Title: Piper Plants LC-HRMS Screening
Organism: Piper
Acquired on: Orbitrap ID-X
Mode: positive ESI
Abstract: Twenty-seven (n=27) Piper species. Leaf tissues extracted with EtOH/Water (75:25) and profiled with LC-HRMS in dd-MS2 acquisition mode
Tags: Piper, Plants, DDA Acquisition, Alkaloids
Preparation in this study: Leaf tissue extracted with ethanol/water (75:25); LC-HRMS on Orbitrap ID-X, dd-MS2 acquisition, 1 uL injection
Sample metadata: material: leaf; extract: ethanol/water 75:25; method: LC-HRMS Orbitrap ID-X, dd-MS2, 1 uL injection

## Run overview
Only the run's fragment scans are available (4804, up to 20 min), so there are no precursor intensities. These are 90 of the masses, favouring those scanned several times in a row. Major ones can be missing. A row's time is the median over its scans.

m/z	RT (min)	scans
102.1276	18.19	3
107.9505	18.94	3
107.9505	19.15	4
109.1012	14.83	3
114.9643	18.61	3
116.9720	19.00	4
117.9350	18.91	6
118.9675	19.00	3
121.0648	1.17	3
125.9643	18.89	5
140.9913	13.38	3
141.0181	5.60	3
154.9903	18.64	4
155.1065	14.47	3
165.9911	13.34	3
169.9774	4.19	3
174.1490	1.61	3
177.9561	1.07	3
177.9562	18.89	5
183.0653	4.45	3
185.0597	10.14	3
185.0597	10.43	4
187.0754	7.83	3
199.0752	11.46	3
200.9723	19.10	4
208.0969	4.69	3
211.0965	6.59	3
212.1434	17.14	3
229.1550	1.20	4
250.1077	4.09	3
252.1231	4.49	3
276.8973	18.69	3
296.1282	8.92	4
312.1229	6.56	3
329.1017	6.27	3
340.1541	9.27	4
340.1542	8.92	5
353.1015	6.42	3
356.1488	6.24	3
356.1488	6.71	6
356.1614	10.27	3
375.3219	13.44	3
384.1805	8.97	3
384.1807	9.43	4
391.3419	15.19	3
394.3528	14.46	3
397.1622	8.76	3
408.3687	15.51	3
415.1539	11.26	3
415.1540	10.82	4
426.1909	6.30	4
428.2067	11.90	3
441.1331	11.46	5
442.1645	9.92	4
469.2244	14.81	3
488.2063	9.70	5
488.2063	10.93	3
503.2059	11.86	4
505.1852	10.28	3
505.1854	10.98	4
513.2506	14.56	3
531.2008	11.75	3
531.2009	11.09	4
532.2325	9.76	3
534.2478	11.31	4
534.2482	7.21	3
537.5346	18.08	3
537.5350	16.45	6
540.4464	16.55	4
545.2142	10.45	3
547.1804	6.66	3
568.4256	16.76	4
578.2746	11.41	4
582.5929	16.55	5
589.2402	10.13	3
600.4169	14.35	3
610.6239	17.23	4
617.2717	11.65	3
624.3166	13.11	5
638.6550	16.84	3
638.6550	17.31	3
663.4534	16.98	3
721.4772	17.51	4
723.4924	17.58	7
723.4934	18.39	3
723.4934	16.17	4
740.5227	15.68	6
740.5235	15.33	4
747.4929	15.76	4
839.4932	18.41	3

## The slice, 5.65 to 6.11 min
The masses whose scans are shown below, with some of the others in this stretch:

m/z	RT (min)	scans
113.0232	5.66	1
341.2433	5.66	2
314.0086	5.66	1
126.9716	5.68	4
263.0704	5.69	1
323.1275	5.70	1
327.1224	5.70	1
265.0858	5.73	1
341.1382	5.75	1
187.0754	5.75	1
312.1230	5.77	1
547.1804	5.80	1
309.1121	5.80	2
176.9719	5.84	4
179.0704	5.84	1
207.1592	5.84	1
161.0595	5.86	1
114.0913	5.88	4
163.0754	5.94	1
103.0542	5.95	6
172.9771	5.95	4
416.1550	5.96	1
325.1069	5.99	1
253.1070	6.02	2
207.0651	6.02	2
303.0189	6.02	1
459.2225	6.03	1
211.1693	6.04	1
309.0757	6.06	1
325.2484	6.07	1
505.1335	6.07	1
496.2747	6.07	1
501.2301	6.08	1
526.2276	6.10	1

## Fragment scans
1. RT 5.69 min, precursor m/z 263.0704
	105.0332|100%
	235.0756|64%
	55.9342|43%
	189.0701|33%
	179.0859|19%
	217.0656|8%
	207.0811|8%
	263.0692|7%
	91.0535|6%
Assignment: Ion formula C17H11O3+; adduct and structure open. (p = 0.98).
Peaks:
  105.0332 = C7H5O+
  179.0859 = C14H11+ (loss of C3O3)
  189.0701 = C15H9+ (loss of C2H2O3)
  235.0756 = C16H11O2+ (loss of CO)
  263.0692 = precursor
Chance of each structure for C17H10O3 [M+H]+:
  O=C1C=C(C(=O)c2ccccc2)c2ccccc2C1=O (in silico) (16%)
  7H-benzo[c]xanthene-5,6-dione, O=C1C(=O)c2ccccc2C2=C1Cc1ccccc1O2 (10%)
  spiro[3H-indene-2,2'-indene]-1,1',3'-trione, O=C1c2ccccc2CC12C(=O)c1ccccc1C2=O (6%)
  5H-naphtho[3,2-c]isochromene-7,12-dione, O=C1C2=C(C(=O)c3ccccc31)c1ccccc1CO2 (6%)
  other (62%)

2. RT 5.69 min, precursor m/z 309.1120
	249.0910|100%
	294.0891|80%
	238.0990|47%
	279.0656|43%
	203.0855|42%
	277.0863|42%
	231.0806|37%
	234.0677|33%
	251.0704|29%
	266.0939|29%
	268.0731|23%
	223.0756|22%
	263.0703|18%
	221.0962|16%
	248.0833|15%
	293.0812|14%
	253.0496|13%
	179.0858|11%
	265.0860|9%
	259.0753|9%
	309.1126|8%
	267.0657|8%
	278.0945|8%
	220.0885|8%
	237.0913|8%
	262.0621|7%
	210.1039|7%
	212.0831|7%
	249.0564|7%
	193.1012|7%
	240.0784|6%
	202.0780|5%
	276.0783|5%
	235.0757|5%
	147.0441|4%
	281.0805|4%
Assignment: Ion formula C19H17O4+; adduct and structure open. (p = 1.00).
Peaks:
  147.0441 = C9H7O2+
  179.0858 = C14H11+
  193.1012 = C15H13+
  203.0855 = C16H11+
  221.0962 = C16H13O+ (loss of C3H4O3)
  223.0756 = C15H11O2+ (loss of C4H6O2)
  231.0806 = C17H11O+ (loss of C2H6O3)
  234.0677 = C16H10O2+•
  235.0757 = C16H11O2+ (loss of C3H6O2)
  237.0913 = C16H13O2+ (loss of C3H4O2)
  238.0990 = C16H14O2+•
  248.0833 = C17H12O2+•
  249.0910 = C17H13O2+ (loss of C2H4O2)
  251.0704 = C16H11O3+ (loss of C3H6O)
  253.0496 = C15H9O4+ (loss of C4H8)
  259.0753 = C18H11O2+
  263.0703 = C17H11O3+ (loss of C2H6O)
  265.0860 = C17H13O3+ (loss of C2H4O)
  266.0939 = C17H14O3+•
  268.0731 = C16H12O4+•
  281.0805 = C17H13O4+ (loss of C2H4)
  309.1126 = precursor

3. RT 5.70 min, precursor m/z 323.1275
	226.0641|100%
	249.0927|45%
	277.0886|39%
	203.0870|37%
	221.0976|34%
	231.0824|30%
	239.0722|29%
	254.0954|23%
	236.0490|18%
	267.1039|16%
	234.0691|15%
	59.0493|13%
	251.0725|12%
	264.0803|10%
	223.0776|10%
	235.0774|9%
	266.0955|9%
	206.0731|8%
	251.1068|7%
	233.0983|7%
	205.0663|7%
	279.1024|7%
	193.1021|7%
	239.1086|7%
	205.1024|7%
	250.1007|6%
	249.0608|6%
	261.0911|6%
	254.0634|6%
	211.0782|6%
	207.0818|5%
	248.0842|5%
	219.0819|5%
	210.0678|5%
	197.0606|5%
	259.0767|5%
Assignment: Best ion formula, uncertain: C20H19O4+. Another ion of the same compound would help confirm this.

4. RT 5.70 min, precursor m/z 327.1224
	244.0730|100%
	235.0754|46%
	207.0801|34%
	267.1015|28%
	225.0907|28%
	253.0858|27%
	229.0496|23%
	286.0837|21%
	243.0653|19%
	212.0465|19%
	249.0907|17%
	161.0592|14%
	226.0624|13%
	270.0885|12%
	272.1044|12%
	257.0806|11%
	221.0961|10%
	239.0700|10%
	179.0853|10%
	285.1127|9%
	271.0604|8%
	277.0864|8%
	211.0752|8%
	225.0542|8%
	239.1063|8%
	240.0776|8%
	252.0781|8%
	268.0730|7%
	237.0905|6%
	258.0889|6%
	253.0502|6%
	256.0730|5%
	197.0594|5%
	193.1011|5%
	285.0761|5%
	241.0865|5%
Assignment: Ion formula C19H19O5+; adduct and structure open. (p = 0.97).
Peaks:
  161.0592 = C10H9O2+
  179.0853 = C14H11+
  193.1011 = C15H13+
  197.0594 = C13H9O2+
  207.0801 = C15H11O+
  211.0752 = C14H11O2+
  212.0465 = C13H8O3+•
  221.0961 = C16H13O+
  225.0542 = C14H9O3+
  225.0907 = C15H13O2+
  226.0624 = C14H10O3+•
  229.0496 = C13H9O4+ (loss of C6H10O)
  235.0754 = C16H11O2+ (loss of C3H8O3)
  237.0905 = C16H13O2+ (loss of C3H6O3)
  239.0700 = C15H11O3+ (loss of C4H8O2)
  239.1063 = C16H15O2+ (loss of C3H4O3)
  243.0653 = C14H11O4+ (loss of C5H8O)
  244.0730 = C14H12O4+•
  249.0907 = C17H13O2+ (loss of C2H6O3)
  253.0858 = C16H13O3+ (loss of C3H6O2)
  257.0806 = C15H13O4+ (loss of C4H6O)
  267.1015 = C17H15O3+ (loss of C2H4O2)
  270.0885 = C16H14O4+•
  271.0604 = C15H11O5+ (loss of C4H8)
  272.1044 = C16H16O4+•
  286.0837 = C16H14O5+•

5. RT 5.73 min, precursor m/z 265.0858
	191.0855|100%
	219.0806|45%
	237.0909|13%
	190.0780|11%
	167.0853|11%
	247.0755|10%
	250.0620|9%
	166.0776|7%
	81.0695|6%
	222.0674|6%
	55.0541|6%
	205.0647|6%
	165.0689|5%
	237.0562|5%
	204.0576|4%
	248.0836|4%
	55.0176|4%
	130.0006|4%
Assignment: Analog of Dihydrotanshinone i (Cc1cccc2c3c(ccc12)C1=C(C(=O)C3=O)C(C)CO1); mass difference -14.0157, -CH2. Likely C17H12O3, observed as [M+H]+. The link is tentative.
Peaks:
  165.0689 = C13H9+
  167.0853 = C13H11+ (loss of C4H2O3)
  190.0780 = C15H10+•
  191.0855 = C15H11+ (loss of C2H2O3)
  205.0647 = C15H9O+ (loss of C2H4O2)
  219.0806 = C16H11O+ (loss of CH2O2)
  237.0909 = C16H13O2+ (loss of CO)
  247.0755 = C17H11O2+ (loss of H2O)

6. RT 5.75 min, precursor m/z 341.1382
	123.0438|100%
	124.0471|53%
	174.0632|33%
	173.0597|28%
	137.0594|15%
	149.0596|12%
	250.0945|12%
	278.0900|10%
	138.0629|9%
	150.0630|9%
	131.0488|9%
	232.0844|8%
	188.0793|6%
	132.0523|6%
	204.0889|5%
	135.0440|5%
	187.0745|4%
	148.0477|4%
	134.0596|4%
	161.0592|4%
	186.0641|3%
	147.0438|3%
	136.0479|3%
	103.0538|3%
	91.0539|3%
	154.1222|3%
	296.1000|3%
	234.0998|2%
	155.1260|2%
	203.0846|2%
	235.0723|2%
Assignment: Likely formula C20H20O5 ([M+H]+, ion C20H21O5+). (p = 0.91).
Peaks:
  123.0438 = C7H7O2+
  131.0488 = C9H7O+
  135.0440 = C8H7O2+
  137.0594 = C8H9O2+
  149.0596 = C9H9O2+
  173.0597 = C11H9O2+
  187.0745 = C12H11O2+
Chance of each structure for C20H20O5 [M+H]+:
  Crotin, CC1(C)C=Cc2c(ccc(C(=O)CCc3ccc(O)c(O)c3)c2O)O1 (38%)
  other (62%)

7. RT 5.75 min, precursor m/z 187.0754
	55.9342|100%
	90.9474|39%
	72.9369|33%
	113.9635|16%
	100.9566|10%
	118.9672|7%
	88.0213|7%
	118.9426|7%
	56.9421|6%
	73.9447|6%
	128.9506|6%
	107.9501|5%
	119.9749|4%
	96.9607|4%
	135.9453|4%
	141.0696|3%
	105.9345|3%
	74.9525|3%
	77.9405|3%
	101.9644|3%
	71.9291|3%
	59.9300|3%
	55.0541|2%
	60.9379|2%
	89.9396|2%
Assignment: Best ion formula, uncertain: C12H11O2+. May be an in-source fragment. Some main peaks are unassigned, so the spectrum may be mixed.

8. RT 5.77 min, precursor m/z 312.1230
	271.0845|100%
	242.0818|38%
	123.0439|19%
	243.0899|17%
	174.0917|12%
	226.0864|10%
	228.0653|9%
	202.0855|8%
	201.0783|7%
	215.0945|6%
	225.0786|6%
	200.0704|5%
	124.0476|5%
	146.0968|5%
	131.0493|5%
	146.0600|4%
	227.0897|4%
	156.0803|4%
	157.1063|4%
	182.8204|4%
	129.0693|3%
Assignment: Ion formula C18H18NO4+; adduct and structure open.

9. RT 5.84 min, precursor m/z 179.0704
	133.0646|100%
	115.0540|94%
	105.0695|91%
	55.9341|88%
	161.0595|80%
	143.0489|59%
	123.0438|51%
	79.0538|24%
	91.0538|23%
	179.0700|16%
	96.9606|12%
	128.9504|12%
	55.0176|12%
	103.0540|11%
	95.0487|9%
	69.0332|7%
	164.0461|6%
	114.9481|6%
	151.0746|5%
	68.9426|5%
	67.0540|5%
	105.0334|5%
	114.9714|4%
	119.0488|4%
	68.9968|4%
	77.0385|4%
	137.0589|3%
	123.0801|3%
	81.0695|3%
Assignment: Likely formula C10H10O3 ([M+H]+, ion C10H11O3+). (p = 0.96).
Peaks:
  55.0176 = C3H3O+
  67.0540 = C5H7+
  69.0332 = C4H5O+
  79.0538 = C6H7+
  91.0538 = C7H7+ (loss of C3H4O3)
  95.0487 = C6H7O+ (loss of C4H4O2)
  103.0540 = C8H7+ (loss of C2H4O3)
  105.0334 = C7H5O+ (loss of C3H6O2)
  105.0695 = C8H9+ (loss of C2H2O3)
  115.0540 = C9H7+ (loss of CH2O2 + H2O)
  123.0438 = C7H7O2+ (loss of C3H4O)
  133.0646 = C9H9O+ (loss of CH2O2)
  143.0489 = C10H7O+ (loss of 2 H2O)
  151.0746 = C9H11O2+ (loss of CO)
  161.0595 = C10H9O2+ (loss of H2O)
  179.0700 = precursor

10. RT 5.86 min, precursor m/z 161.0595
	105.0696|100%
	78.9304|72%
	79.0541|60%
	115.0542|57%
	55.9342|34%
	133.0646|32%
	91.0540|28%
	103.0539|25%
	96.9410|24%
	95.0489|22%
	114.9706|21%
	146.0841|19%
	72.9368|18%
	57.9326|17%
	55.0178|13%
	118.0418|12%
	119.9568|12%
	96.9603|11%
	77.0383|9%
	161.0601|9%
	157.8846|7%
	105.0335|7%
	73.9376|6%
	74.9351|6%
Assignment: Ion formula C10H9O2+; adduct and structure open. (p = 1.00).
Peaks:
  55.0178 = C3H3O+
  77.0383 = C6H5+ (loss of C4H4O2)
  79.0541 = C6H7+ (loss of C4H2O2)
  91.0540 = C7H7+ (loss of C3H2O2)
  95.0489 = C6H7O+ (loss of C4H2O)
  103.0539 = C8H7+ (loss of C2H2O2)
  105.0335 = C7H5O+ (loss of C3H4O)
  105.0696 = C8H9+ (loss of C2O2)
  115.0542 = C9H7+ (loss of CH2O2)
  118.0418 = C8H6O+•
  133.0646 = C9H9O+ (loss of CO)
  161.0601 = precursor

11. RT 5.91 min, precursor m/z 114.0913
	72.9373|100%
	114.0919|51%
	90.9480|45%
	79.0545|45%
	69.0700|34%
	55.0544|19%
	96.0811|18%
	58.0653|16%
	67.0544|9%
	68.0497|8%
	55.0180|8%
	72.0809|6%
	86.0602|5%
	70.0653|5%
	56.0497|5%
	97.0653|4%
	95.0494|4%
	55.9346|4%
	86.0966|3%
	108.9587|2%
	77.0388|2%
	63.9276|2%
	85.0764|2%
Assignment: Likely formula C6H11NO ([M+H]+, ion C6H12NO+).

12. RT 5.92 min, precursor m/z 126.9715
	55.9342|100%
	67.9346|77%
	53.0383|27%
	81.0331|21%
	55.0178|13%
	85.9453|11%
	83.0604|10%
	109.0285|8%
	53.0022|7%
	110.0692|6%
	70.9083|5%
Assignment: Probably not a sample metabolite as such: iron adduct ion, FeC3H5NO+. (p = 0.97)

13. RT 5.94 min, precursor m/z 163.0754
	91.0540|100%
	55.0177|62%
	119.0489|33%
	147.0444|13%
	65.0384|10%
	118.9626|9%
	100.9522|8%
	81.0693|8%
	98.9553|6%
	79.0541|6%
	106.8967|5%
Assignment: Ion formula C10H11O2+; adduct and structure open. (p = 1.00).
Peaks:
  55.0177 = C3H3O+
  65.0384 = C5H5+ (loss of C5H6O2)
  79.0541 = C6H7+ (loss of C4H4O2)
  81.0693 = C6H9+ (loss of C4H2O2)
  91.0540 = C7H7+ (loss of C3H4O2)
  119.0489 = C8H7O+ (loss of C2H4O)
  147.0444 = C9H7O2+ (loss of CH4)

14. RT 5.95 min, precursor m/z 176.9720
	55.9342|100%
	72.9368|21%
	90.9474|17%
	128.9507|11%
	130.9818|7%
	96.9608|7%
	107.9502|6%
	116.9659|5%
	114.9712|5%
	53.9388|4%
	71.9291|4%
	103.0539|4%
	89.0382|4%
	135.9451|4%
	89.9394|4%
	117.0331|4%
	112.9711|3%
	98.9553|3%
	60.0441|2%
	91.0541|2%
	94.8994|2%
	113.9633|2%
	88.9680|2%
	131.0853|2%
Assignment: Likely inorganic or metal-containing ion. (p = 0.80)

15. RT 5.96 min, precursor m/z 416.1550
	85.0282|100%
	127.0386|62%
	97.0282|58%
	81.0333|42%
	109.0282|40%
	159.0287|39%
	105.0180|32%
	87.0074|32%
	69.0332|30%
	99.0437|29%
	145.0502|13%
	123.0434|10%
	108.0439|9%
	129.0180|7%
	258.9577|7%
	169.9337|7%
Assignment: Likely formula C18H22O10 ([M+NH4]+, ion C18H26NO10+). (p = 0.96).
Peaks:
  69.0332 = C4H5O+
  81.0333 = C5H5O+
  85.0282 = C4H5O2+
  87.0074 = C3H3O3+
  97.0282 = C5H5O2+
  99.0437 = C5H7O2+
  105.0180 = C3H5O4+
  109.0282 = C6H5O2+
  123.0434 = C7H7O2+
  127.0386 = C6H7O3+
  129.0180 = C5H5O4+
  159.0287 = C6H7O5+

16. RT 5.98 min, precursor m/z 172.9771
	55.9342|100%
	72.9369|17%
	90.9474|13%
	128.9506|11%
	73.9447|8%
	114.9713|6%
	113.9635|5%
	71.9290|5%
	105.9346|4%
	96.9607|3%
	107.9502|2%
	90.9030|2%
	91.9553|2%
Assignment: Likely inorganic or metal-containing ion. (p = 0.80)

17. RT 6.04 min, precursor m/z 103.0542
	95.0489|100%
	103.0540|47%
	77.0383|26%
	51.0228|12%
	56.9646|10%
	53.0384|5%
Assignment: Ion formula C8H7+; adduct and structure open. Some main peaks are unassigned, so the spectrum may be mixed.

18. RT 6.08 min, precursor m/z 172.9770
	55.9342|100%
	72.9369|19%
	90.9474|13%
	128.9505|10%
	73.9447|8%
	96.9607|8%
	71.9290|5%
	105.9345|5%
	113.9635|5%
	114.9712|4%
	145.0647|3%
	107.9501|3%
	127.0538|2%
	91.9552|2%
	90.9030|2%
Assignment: Likely inorganic or metal-containing ion. (p = 0.80)

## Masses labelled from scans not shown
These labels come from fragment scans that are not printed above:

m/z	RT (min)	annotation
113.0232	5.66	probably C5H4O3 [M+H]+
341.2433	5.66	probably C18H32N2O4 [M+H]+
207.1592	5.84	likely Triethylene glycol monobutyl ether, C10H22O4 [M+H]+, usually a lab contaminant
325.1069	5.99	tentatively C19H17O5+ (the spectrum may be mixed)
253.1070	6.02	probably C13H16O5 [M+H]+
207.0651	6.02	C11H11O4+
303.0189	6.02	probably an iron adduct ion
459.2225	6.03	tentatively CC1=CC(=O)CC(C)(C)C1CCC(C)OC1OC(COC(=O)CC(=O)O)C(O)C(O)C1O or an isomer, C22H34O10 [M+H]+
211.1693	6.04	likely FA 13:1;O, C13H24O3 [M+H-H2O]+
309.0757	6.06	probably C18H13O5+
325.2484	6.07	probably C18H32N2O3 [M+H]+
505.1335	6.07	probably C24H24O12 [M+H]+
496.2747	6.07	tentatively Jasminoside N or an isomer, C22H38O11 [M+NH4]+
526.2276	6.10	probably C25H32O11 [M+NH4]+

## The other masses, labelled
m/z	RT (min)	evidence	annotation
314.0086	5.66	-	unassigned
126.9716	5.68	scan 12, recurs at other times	probably an iron adduct ion (perhaps background, or a peak's tail)
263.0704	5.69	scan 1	C17H11O3+
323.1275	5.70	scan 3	tentatively C20H19O4+
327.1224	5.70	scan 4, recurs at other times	C19H19O5+ (perhaps background, or a peak's tail)
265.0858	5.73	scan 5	probably C17H12O3 [M+H]+
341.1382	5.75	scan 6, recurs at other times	probably C20H20O5 [M+H]+ (perhaps background, or a peak's tail)
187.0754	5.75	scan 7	tentatively C12H11O2+ (the spectrum may be mixed)
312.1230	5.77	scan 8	probably C18H18NO4+
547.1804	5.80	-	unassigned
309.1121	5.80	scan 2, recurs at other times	C19H17O4+ (perhaps background, or a peak's tail)
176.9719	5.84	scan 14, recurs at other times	probably an inorganic or metal-containing ion (perhaps background, or a peak's tail)
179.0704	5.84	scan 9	probably C10H10O3 [M+H]+
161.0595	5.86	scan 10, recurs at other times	C10H9O2+ (perhaps background, or a peak's tail)
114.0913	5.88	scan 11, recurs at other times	probably C6H11NO [M+H]+ (perhaps background, or a peak's tail)
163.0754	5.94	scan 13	C10H11O2+
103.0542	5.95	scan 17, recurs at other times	probably C8H7+ (the spectrum may be mixed) (perhaps background, or a peak's tail)
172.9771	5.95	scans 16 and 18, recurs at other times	probably an inorganic or metal-containing ion (perhaps background, or a peak's tail)
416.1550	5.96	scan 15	probably C18H22O10 [M+NH4]+
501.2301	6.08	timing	probably [M+Na]+ of the molecule that gives 496.2747 (tentatively Jasminoside N or an isomer)

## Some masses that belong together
- At 6.07 min, 2 masses probably come from one molecule, tentatively Jasminoside N or an isomer (C22H38O11): 496.2747 [M+NH4]+ and 501.2301 [M+Na]+.